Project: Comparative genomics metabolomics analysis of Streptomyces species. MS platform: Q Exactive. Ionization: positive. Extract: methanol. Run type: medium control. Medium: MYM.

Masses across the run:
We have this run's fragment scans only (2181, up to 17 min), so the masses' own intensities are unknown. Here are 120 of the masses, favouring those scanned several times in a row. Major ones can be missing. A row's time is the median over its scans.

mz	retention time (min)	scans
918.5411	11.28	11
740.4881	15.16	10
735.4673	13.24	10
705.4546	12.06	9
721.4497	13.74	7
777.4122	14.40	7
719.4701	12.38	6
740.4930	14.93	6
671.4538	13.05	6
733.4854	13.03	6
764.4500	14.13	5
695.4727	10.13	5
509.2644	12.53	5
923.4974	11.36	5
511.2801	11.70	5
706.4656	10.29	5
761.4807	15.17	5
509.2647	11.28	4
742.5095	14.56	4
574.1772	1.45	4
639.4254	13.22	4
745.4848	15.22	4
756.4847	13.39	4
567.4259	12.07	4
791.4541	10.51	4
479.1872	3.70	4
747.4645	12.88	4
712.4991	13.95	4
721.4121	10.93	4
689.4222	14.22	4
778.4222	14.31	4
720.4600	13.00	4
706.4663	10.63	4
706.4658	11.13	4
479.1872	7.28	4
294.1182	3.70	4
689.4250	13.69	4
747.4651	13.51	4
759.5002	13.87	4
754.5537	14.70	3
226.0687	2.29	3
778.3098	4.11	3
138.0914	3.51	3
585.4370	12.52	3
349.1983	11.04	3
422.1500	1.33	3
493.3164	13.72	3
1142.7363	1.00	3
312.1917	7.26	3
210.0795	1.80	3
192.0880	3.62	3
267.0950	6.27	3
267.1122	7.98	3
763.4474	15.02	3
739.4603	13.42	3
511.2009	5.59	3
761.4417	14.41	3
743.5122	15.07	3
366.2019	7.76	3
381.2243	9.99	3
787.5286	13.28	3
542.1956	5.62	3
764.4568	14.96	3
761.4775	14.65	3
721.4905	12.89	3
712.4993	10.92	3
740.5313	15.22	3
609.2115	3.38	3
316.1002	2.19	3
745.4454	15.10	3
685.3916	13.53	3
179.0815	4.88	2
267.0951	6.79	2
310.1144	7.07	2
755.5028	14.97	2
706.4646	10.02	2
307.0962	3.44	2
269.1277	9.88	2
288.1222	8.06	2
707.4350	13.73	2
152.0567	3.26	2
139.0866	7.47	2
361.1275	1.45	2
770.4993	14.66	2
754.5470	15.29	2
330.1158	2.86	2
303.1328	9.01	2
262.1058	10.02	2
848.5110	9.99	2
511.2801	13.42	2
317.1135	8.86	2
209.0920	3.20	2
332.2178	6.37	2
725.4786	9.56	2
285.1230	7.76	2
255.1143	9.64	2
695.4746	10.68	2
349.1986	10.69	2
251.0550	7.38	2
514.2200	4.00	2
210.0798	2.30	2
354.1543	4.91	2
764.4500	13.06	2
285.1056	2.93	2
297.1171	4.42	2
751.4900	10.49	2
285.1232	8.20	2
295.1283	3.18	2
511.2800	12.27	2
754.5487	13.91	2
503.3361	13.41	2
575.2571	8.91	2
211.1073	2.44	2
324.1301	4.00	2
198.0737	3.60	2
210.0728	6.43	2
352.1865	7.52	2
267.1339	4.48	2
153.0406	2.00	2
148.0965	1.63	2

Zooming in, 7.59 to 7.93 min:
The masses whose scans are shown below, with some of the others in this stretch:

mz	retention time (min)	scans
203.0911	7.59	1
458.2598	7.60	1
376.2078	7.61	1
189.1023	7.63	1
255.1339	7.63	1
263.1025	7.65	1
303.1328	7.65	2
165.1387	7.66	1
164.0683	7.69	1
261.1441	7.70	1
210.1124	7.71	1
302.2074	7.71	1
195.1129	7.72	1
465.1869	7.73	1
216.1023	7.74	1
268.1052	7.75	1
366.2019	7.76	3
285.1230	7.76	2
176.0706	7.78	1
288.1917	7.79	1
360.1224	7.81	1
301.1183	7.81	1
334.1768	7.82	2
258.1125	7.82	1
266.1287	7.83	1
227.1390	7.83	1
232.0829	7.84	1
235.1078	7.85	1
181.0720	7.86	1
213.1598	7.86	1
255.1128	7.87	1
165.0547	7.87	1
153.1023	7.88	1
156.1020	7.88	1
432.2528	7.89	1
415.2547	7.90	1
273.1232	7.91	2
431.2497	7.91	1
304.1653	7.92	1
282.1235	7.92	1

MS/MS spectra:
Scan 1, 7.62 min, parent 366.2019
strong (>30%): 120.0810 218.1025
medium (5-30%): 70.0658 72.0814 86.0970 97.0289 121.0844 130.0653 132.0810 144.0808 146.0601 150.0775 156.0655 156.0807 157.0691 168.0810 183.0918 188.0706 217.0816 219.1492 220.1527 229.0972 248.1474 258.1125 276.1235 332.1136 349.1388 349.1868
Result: Best ion formula, uncertain: C18H28N3O5+. A better scan would help confirm this.
Peak assignments:
- 70.0658 C4H8N+
- 72.0814 C4H10N+
- 86.0970 C5H12N+
- 97.0289 C5H5O2+
- 120.0810 C8H10N+
- 130.0653 C9H8N+
- 132.0810 C9H10N+
- 144.0808 C10H10N+
- 146.0601 C9H8NO+
- 156.0655 C7H10NO3+
- 156.0807 C11H10N+
- 168.0810 C12H10N+
- 183.0918 C12H11N2+
- 188.0706 C11H10NO2+ (loss of C7H18N2O3)
- 217.0816 C8H13N2O5+ (loss of C10H15N)
- 218.1025 C9H16NO5+ (loss of C9H12N2)
- 219.1492 C13H19N2O+ (loss of C5H9NO4)
- 258.1125 C15H16NO3+
- 276.1235 C15H18NO4+ (loss of C3H10N2O)

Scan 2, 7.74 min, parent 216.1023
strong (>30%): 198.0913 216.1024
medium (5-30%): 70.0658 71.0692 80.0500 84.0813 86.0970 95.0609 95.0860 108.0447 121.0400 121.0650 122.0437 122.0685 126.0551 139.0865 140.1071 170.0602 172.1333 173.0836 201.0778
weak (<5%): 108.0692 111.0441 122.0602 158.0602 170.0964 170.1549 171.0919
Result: Best ion formula, uncertain: C13H14NO2+.
Peak assignments:
- 70.0658 C4H8N+ (loss of C9H6O2)
- 80.0500 C5H6N+ (loss of C8H8O2)
- 84.0813 C5H10N+ (loss of C8H4O2)
- 95.0860 C7H11+ (loss of C6H3NO2)
- 108.0447 C6H6NO+ (loss of C7H8O)
- 111.0441 C6H7O2+ (loss of C7H7N)
- 121.0650 C8H9O+ (loss of C5H5NO)
- 122.0602 C7H8NO+ (loss of C6H6O)
- 126.0551 C6H8NO2+ (loss of C7H6)
- 158.0602 C10H8NO+ (loss of C3H6O)
- 170.0602 C11H8NO+ (loss of C2H6O)
- 170.0964 C12H12N+ (loss of CH2O2)
- 198.0913 C13H12NO+ (loss of H2O)
- 216.1024 C13H14NO2+ precursor

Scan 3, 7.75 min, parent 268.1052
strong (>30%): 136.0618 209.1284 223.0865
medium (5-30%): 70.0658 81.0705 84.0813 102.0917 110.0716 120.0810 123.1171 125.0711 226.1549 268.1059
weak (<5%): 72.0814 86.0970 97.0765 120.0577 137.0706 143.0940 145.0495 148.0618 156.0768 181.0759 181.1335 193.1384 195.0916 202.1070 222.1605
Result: Low-mass fragments fit 136.0618 C5H6N5+, 125.0711 C6H9N2O+, 120.0810 C8H10N+, 110.0716 C5H8N3+, 102.0917 C5H12NO+, 84.0813 C5H10N+, 81.0705 C6H9+, 70.0658 C4H8N+.

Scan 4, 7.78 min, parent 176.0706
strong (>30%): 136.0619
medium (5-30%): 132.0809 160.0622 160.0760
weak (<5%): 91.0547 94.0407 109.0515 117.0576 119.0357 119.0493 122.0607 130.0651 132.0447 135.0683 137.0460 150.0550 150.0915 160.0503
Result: Composition C10H10NO2+; not identified further. A better scan would help confirm this. Some main peaks are unassigned, so the spectrum may be mixed.

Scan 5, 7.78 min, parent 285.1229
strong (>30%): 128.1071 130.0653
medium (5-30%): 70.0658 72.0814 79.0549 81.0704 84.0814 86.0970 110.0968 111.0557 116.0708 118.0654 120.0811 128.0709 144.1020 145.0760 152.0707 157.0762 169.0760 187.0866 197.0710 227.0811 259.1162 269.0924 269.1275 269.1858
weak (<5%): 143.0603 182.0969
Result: C16H17N2O3+; most likely C16H16N2O3 as [M+H]+. No structure assigned. A better scan would help confirm this.
Peak assignments:
- 70.0658 C4H8N+
- 72.0814 C4H10N+
- 79.0549 C6H7+
- 81.0704 C6H9+
- 84.0814 C5H10N+
- 110.0968 C7H12N+ (loss of C9H5NO3)
- 111.0557 C5H7N2O+ (loss of C11H10O2)
- 116.0708 C5H10NO2+ (loss of C11H7NO)
- 118.0654 C8H8N+ (loss of C8H9NO3)
- 120.0811 C8H10N+ (loss of C8H7NO3)
- 128.0709 C6H10NO2+ (loss of C10H7NO)
- 130.0653 C9H8N+ (loss of C7H9NO3)
- 143.0603 C9H7N2+ (loss of C7H10O3)
- 145.0760 C9H9N2+ (loss of C7H8O3)
- 152.0707 C8H10NO2+ (loss of C8H7NO)
- 157.0762 C10H9N2+ (loss of C6H8O3)
- 169.0760 C11H9N2+ (loss of C5H8O3)
- 182.0969 C13H12N+ (loss of C3H5NO3)
- 187.0866 C11H11N2O+ (loss of C5H6O2)
- 197.0710 C12H9N2O+ (loss of C4H8O2)
- 227.0811 C13H11N2O2+ (loss of C3H6O)
- 269.0924 C15H13N2O3+ (loss of CH4)

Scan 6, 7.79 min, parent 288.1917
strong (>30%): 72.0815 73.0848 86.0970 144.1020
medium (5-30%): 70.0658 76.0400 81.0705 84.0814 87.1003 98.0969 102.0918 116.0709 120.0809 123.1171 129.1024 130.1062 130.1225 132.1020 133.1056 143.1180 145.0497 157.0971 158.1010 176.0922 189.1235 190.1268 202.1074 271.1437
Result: C13H26N3O4+; most likely C13H25N3O4 as [M+H]+. No structure assigned.
Peak assignments:
- 70.0658 C4H8N+
- 72.0815 C4H10N+
- 76.0400 C2H6NO2+
- 81.0705 C6H9+
- 84.0814 C5H10N+
- 86.0970 C5H12N+
- 98.0969 C6H12N+ (loss of C7H14N2O4)
- 102.0918 C5H12NO+ (loss of C8H14N2O3)
- 116.0709 C5H10NO2+ (loss of C8H16N2O2)
- 120.0809 C8H10N+
- 123.1171 C9H15+ (loss of C4H11N3O4)
- 129.1024 C6H13N2O+ (loss of C7H13NO3)
- 130.1225 C7H16NO+ (loss of C6H10N2O3)
- 132.1020 C6H14NO2+ (loss of C7H12N2O2)
- 143.1180 C7H15N2O+ (loss of C6H11NO3)
- 144.1020 C7H14NO2+ (loss of C6H12N2O2)
- 145.0497 C6H9O4+ (loss of C7H17N3)
- 157.0971 C7H13N2O2+ (loss of C6H13NO2)
- 176.0922 C7H14NO4+ (loss of C6H12N2)
- 189.1235 C8H17N2O3+ (loss of C5H9NO)
- 202.1074 C9H16NO4+ (loss of C4H10N2)

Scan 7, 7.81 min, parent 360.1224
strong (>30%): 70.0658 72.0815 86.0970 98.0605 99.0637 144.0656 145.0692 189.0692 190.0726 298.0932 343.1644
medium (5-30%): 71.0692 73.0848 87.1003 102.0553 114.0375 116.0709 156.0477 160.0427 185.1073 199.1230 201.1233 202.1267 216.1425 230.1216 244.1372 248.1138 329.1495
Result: Tentatively Isopenicillin N, CC1(C)SC2C(NC(=O)CCCC(N)C(=O)O)C(=O)N2C1C(=O)O or a related isomer (C14H21N3O6S, [M+H]+).
Peak assignments:
- 70.0658 C4H8N+
- 72.0815 C4H10N+
- 86.0970 C5H12N+
- 98.0605 C5H8NO+
- 102.0553 C4H8NO2+
- 114.0375 C5H8NS+
- 116.0709 C5H10NO2+
- 144.0656 C6H10NO3+
- 145.0692 C7H13OS+
- 156.0477 C7H10NOS+
- 160.0427 C6H10NO2S+
- 185.1073 C12H13N2+
- 189.0692 C7H13N2O2S+ (loss of C7H9NO4)
- 199.1230 C13H15N2+
- 201.1233 C9H17N2O3+ (loss of C5H5NO3S)
- 202.1267 C10H20NOS+ (loss of C4H2N2O5)
- 216.1425 C11H22NOS+ (loss of C3N2O5)
- 230.1216 C11H20NO2S+ (loss of C3H2N2O4)
- 244.1372 C12H22NO2S+ (loss of C2N2O4)
- 248.1138 C10H18NO6+ (loss of C4H4N2S)
Ranked candidates for C14H21N3O6S [M+H]+:
- Isopenicillin N, CC1(C)SC2C(NC(=O)CCCC(N)C(=O)O)C(=O)N2C1C(=O)O, p=0.42
- other, p=0.58

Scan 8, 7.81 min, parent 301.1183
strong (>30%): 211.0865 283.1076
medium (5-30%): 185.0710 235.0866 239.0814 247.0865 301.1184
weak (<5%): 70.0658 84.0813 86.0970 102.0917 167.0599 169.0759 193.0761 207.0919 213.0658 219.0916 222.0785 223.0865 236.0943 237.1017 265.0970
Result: Tentatively 3,4,5-trihydroxy-1-(9H-pyrido[3,4-b]indol-1-yl)pentan-1-one, O=C(CC(O)C(O)CO)c1nccc2c1[nH]c1ccccc12 (C16H16N2O4, [M+H]+).
Peak assignments:
- 185.0710 C11H9N2O+ (loss of C5H8O3)
- 211.0865 C13H11N2O+ (loss of C3H6O3)
- 235.0866 C15H11N2O+
- 239.0814 C14H11N2O2+ (loss of C2H6O2)
- 247.0865 C16H11N2O+ (loss of 3 H2O)
- 265.0970 C16H13N2O2+ (loss of 2 H2O)
- 283.1076 C16H15N2O3+ (loss of H2O)
- 301.1184 C16H17N2O4+ precursor
Ranked candidates for C16H16N2O4 [M+H]+:
- 3,4,5-trihydroxy-1-(9H-pyrido[3,4-b]indol-1-yl)pentan-1-one, O=C(CC(O)C(O)CO)c1nccc2c1[nH]c1ccccc12, p=0.64
- 3,4,5-trihydroxy-2-(9H-pyrido[3,4-b]indol-1-yl)pentanal, O=CC(c1nccc2c1[nH]c1ccccc12)C(O)C(O)CO, p=0.03
- other, p=0.33

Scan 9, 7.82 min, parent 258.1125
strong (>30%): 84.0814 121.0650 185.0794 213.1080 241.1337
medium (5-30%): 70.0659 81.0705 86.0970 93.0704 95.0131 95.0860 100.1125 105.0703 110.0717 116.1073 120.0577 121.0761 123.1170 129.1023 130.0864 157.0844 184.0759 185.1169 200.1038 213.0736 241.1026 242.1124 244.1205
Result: C15H16NO3+; most likely C15H15NO3 as [M+H]+. No structure assigned.

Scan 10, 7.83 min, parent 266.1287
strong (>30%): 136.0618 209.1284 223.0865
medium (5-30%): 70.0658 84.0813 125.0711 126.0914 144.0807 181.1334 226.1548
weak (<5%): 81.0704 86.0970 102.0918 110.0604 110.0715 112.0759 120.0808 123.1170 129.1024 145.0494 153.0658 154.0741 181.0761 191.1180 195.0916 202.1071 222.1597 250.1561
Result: Best ion formula, uncertain: C16H16N3O+. Another ion of the same compound would help confirm this.

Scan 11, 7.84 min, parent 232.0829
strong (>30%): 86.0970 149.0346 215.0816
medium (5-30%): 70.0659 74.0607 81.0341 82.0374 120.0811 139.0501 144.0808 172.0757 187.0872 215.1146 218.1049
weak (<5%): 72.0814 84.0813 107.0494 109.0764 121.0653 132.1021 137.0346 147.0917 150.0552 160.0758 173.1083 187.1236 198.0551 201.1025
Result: Low-mass fragments fit 139.0501 C6H7N2O2+, 86.0970 C5H12N+, 81.0341 C5H5O+, 74.0607 C3H8NO+.

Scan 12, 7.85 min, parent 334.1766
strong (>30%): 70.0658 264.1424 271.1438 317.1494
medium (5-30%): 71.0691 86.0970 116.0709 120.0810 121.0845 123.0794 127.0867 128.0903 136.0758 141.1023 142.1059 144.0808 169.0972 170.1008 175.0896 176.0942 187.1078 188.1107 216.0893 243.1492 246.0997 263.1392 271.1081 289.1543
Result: C17H24N3O4+; most likely C17H23N3O4 as [M+H]+. No structure assigned. A better scan would help confirm this.
Peak assignments:
- 70.0658 C4H8N+
- 86.0970 C5H12N+
- 116.0709 C5H10NO2+
- 120.0810 C8H10N+
- 127.0867 C6H11N2O+
- 136.0758 C8H10NO+ (loss of C9H14N2O3)
- 141.1023 C7H13N2O+ (loss of C10H11NO3)
- 144.0808 C10H10N+ (loss of C7H14N2O4)
- 169.0972 C8H13N2O2+ (loss of C9H11NO2)
- 187.1078 C8H15N2O3+ (loss of C9H9NO)
- 216.0893 C12H12N2O2+•
- 243.1492 C15H19N2O+ (loss of C2H5NO3)
- 263.1392 C14H19N2O3+ (loss of C3H5NO)
- 271.1081 C15H15N2O3+
- 271.1438 C16H19N2O2+ (loss of CH5NO2)
- 289.1543 C16H21N2O3+ (loss of CH3NO)
- 317.1494 C17H21N2O4+ (loss of NH3)

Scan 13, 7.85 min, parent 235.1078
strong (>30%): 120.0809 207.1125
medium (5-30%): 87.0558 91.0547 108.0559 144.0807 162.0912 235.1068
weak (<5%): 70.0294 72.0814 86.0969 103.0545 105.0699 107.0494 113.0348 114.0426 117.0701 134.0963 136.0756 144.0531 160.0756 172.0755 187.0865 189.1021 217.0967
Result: Tentatively CYCLO(-PHE-SER), O=C1NC(Cc2ccccc2)C(=O)NC1CO or a related isomer (C12H14N2O3, [M+H]+).
Peak assignments:
- 87.0558 C3H7N2O+ (loss of C9H8O2)
- 91.0547 C7H7+ (loss of C5H8N2O3)
- 120.0809 C8H10N+ (loss of C4H5NO3)
- 136.0756 C8H10NO+ (loss of C4H5NO2)
- 144.0807 C10H10N+ (loss of C2H5NO3)
- 160.0756 C10H10NO+ (loss of C2H5NO2)
- 162.0912 C10H12NO+ (loss of C2H3NO2)
- 189.1021 C11H13N2O+ (loss of CH2O2)
- 207.1125 C11H15N2O2+ (loss of CO)
- 235.1068 C12H15N2O3+ precursor

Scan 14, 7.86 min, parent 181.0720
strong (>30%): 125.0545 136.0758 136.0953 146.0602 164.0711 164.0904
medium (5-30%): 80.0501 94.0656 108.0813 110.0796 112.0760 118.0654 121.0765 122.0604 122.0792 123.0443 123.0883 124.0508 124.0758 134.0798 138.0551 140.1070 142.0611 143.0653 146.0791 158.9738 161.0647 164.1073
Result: Best ion formula, uncertain: C7H9N4O2+. Some main peaks are unassigned, so the spectrum may be mixed.

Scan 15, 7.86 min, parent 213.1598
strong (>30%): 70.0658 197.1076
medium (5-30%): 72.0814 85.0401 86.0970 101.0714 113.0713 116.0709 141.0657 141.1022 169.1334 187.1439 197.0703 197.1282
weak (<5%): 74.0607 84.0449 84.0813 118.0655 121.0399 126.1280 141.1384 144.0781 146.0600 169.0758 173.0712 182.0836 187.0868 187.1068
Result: Composition C11H21N2O2+; not identified further.
Peak assignments:
- 70.0658 C4H8N+ (loss of C7H13NO2)
- 72.0814 C4H10N+ (loss of C7H11NO2)
- 74.0607 C3H8NO+ (loss of C8H13NO)
- 85.0401 C3H5N2O+ (loss of C8H16O)
- 86.0970 C5H12N+ (loss of C6H9NO2)
- 101.0714 C4H9N2O+ (loss of C7H12O)
- 113.0713 C5H9N2O+ (loss of C6H12O)
- 116.0709 C5H10NO2+ (loss of C6H11N)
- 141.0657 C6H9N2O2+ (loss of C5H12)
- 141.1022 C7H13N2O+ (loss of C4H8O)
- 169.1334 C9H17N2O+ (loss of C2H4O)
- 187.1439 C9H19N2O2+ (loss of C2H2)
- 197.1282 C10H17N2O2+ (loss of CH4)

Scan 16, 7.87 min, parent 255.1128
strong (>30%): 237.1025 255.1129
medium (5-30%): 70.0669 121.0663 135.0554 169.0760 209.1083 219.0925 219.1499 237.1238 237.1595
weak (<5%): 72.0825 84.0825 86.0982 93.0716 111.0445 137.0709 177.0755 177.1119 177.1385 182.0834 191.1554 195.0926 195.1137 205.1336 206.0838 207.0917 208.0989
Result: Best ion formula, uncertain: C15H15N2O2+.
Peak assignments:
- 111.0445 C6H7O2+ (loss of C9H8N2)
- 135.0554 C7H7N2O+ (loss of C8H8O)
- 137.0709 C7H9N2O+ (loss of C8H6O)
- 169.0760 C11H9N2+ (loss of C4H6O2)
- 195.0926 C13H11N2+ (loss of C2H4O2)
- 207.0917 C14H11N2+ (loss of CH4O2)
- 209.1083 C14H13N2+ (loss of CH2O2)
- 219.0925 C15H11N2+ (loss of 2 H2O)
- 237.1025 C15H13N2O+ (loss of H2O)
- 255.1129 C15H15N2O2+ precursor
Ranked candidates for C15H14N2O2 [M+H]+:
- 3-benzo[g]quinoxalin-3-ylpropane-1,2-diol, OCC(O)Cc1cnc2cc3ccccc3cc2n1, p=0.26
- other, p=0.74

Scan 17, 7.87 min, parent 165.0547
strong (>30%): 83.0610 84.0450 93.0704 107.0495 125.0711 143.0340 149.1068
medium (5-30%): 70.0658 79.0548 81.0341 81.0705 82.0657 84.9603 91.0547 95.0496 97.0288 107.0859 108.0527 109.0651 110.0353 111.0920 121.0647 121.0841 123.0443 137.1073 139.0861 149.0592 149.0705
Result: Mass differences fit C2H2O to 123.0443, CO2 to 121.0647, C2H2O3 to 91.0547, C3H2O3 to 79.0548. Low-mass fragments fit 123.0443 C7H7O2+, 121.0647 C8H9O+, 110.0353 C4H4N3O+, 109.0651 C7H9O+, 107.0495 C7H7O+, 97.0288 C5H5O2+, 95.0496 C6H7O+, 93.0704 C7H9+, 91.0547 C7H7+, 84.0450 C4H6NO+, 83.0610 C4H7N2+, 81.0705 C6H9+, 81.0341 C5H5O+, 79.0548 C6H7+.

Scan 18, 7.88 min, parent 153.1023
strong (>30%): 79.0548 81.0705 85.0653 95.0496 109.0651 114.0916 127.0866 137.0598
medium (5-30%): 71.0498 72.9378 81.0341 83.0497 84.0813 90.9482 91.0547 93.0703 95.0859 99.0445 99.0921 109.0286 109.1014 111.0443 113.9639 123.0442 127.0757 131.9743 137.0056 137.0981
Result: Composition C8H13N2O+; not identified further. A better scan would help confirm this.
Peak assignments:
- 71.0498 C4H7O+ (loss of C4H6N2)
- 79.0548 C6H7+ (loss of C2H6N2O)
- 81.0341 C5H5O+ (loss of C3H8N2)
- 81.0705 C6H9+ (loss of C2H4N2O)
- 83.0497 C5H7O+ (loss of C3H6N2)
- 84.0813 C5H10N+ (loss of C3H3NO)
- 85.0653 C5H9O+ (loss of C3H4N2)
- 91.0547 C7H7+ (loss of CH6N2O)
- 93.0703 C7H9+ (loss of CH4N2O)
- 95.0496 C6H7O+ (loss of C2H6N2)
- 95.0859 C7H11+ (loss of CH2N2O)
- 99.0921 C5H11N2+ (loss of C3H2O)
- 109.0651 C7H9O+ (loss of CH4N2)
- 114.0916 C6H12NO+ (loss of C2HN)
- 127.0866 C6H11N2O+ (loss of C2H2)

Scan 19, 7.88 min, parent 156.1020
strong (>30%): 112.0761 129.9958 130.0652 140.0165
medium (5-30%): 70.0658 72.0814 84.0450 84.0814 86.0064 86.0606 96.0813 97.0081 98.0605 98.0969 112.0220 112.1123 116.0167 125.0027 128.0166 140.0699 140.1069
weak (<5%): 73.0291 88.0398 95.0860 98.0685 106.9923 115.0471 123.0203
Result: Composition C8H14NO2+; not identified further. Some main peaks are unassigned, so the spectrum may be mixed.

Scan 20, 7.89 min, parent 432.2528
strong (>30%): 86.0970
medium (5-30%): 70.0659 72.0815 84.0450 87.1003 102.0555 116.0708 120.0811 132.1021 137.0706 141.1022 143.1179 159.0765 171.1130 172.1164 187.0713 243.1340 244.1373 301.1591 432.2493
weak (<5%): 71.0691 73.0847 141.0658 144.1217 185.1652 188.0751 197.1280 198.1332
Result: Ranked ion formulas (unconfirmed): C20H38N3O5S+, score 0.25. Low-mass fragments fit 171.1130 C8H15N2O2+, 159.0765 C6H11N2O3+, 143.1179 C7H15N2O+, 141.1022 C7H13N2O+, 132.1021 C6H14NO2+, 120.0811 C8H10N+, 116.0708 C5H10NO2+, 102.0555 C4H8NO2+, 86.0970 C5H12N+, 84.0450 C4H6NO+.

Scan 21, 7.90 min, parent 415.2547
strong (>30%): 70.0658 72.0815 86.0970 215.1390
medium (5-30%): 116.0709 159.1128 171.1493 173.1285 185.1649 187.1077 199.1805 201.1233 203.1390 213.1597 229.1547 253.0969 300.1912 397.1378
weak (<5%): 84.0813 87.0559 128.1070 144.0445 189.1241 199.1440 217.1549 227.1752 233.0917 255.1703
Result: C19H35N4O6+; most likely C19H34N4O6 as [M+H]+. No structure assigned.
Peak assignments:
- 70.0658 C4H8N+
- 72.0815 C4H10N+
- 86.0970 C5H12N+
- 116.0709 C5H10NO2+
- 159.1128 C7H15N2O2+
- 171.1493 C9H19N2O+
- 173.1285 C8H17N2O2+
- 185.1649 C10H21N2O+
- 187.1077 C8H15N2O3+
- 199.1440 C10H19N2O2+
- 199.1805 C11H23N2O+
- 201.1233 C9H17N2O3+
- 203.1390 C9H19N2O3+
- 213.1597 C11H21N2O2+
- 215.1390 C10H19N2O3+
- 217.1549 C10H21N2O3+ (loss of C9H14N2O3)
- 227.1752 C12H23N2O2+ (loss of C7H12N2O4)
- 229.1547 C11H21N2O3+ (loss of C8H14N2O3)

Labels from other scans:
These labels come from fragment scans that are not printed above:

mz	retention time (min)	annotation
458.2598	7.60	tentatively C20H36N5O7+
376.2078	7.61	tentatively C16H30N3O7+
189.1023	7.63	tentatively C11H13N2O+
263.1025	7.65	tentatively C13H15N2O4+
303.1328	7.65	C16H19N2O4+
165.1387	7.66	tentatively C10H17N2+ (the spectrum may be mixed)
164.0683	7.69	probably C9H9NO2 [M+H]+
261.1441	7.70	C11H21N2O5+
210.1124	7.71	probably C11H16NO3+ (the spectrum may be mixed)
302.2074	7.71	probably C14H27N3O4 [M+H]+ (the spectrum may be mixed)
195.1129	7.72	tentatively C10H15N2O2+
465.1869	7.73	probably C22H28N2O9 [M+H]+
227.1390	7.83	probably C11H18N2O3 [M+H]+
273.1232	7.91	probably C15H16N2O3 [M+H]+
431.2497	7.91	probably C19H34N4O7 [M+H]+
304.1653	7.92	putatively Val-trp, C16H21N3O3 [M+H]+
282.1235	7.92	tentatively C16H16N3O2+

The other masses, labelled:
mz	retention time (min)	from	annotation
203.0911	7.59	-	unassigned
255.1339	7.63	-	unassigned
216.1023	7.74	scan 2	tentatively C13H14NO2+
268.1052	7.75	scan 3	unassigned
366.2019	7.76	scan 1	tentatively C18H28N3O5+
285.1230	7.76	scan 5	probably C16H16N2O3 [M+H]+
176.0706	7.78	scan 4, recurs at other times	probably C10H10NO2+ (the spectrum may be mixed) (perhaps background, or a peak's tail)
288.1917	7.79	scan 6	probably C13H25N3O4 [M+H]+
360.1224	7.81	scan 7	tentatively Isopenicillin N or an isomer, C14H21N3O6S [M+H]+
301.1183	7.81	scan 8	tentatively 3,4,5-trihydroxy-1-(9H-pyrido[3,4-b]indol-1-yl)pentan-1-one, C16H16N2O4 [M+H]+
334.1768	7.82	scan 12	probably C17H23N3O4 [M+H]+
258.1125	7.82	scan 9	probably C15H15NO3 [M+H]+
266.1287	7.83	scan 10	tentatively C16H16N3O+
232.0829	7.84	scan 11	unassigned
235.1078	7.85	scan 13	tentatively CYCLO(-PHE-SER) or an isomer, C12H14N2O3 [M+H]+
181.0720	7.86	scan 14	tentatively C7H9N4O2+ (the spectrum may be mixed)
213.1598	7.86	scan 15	C11H21N2O2+
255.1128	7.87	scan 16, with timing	probably [M+H-H2O]+ of the molecule that gives 273.1232 (C15H16N2O3)
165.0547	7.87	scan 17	unassigned
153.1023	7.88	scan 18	probably C8H13N2O+
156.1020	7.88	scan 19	probably C8H14NO2+ (the spectrum may be mixed)
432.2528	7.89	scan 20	unassigned
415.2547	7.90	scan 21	probably C19H34N4O6 [M+H]+

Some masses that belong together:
- At 7.91 min, 2 masses probably come from one molecule, C15H16N2O3: 273.1232 [M+H]+ and 255.1128 [M+H-H2O]+.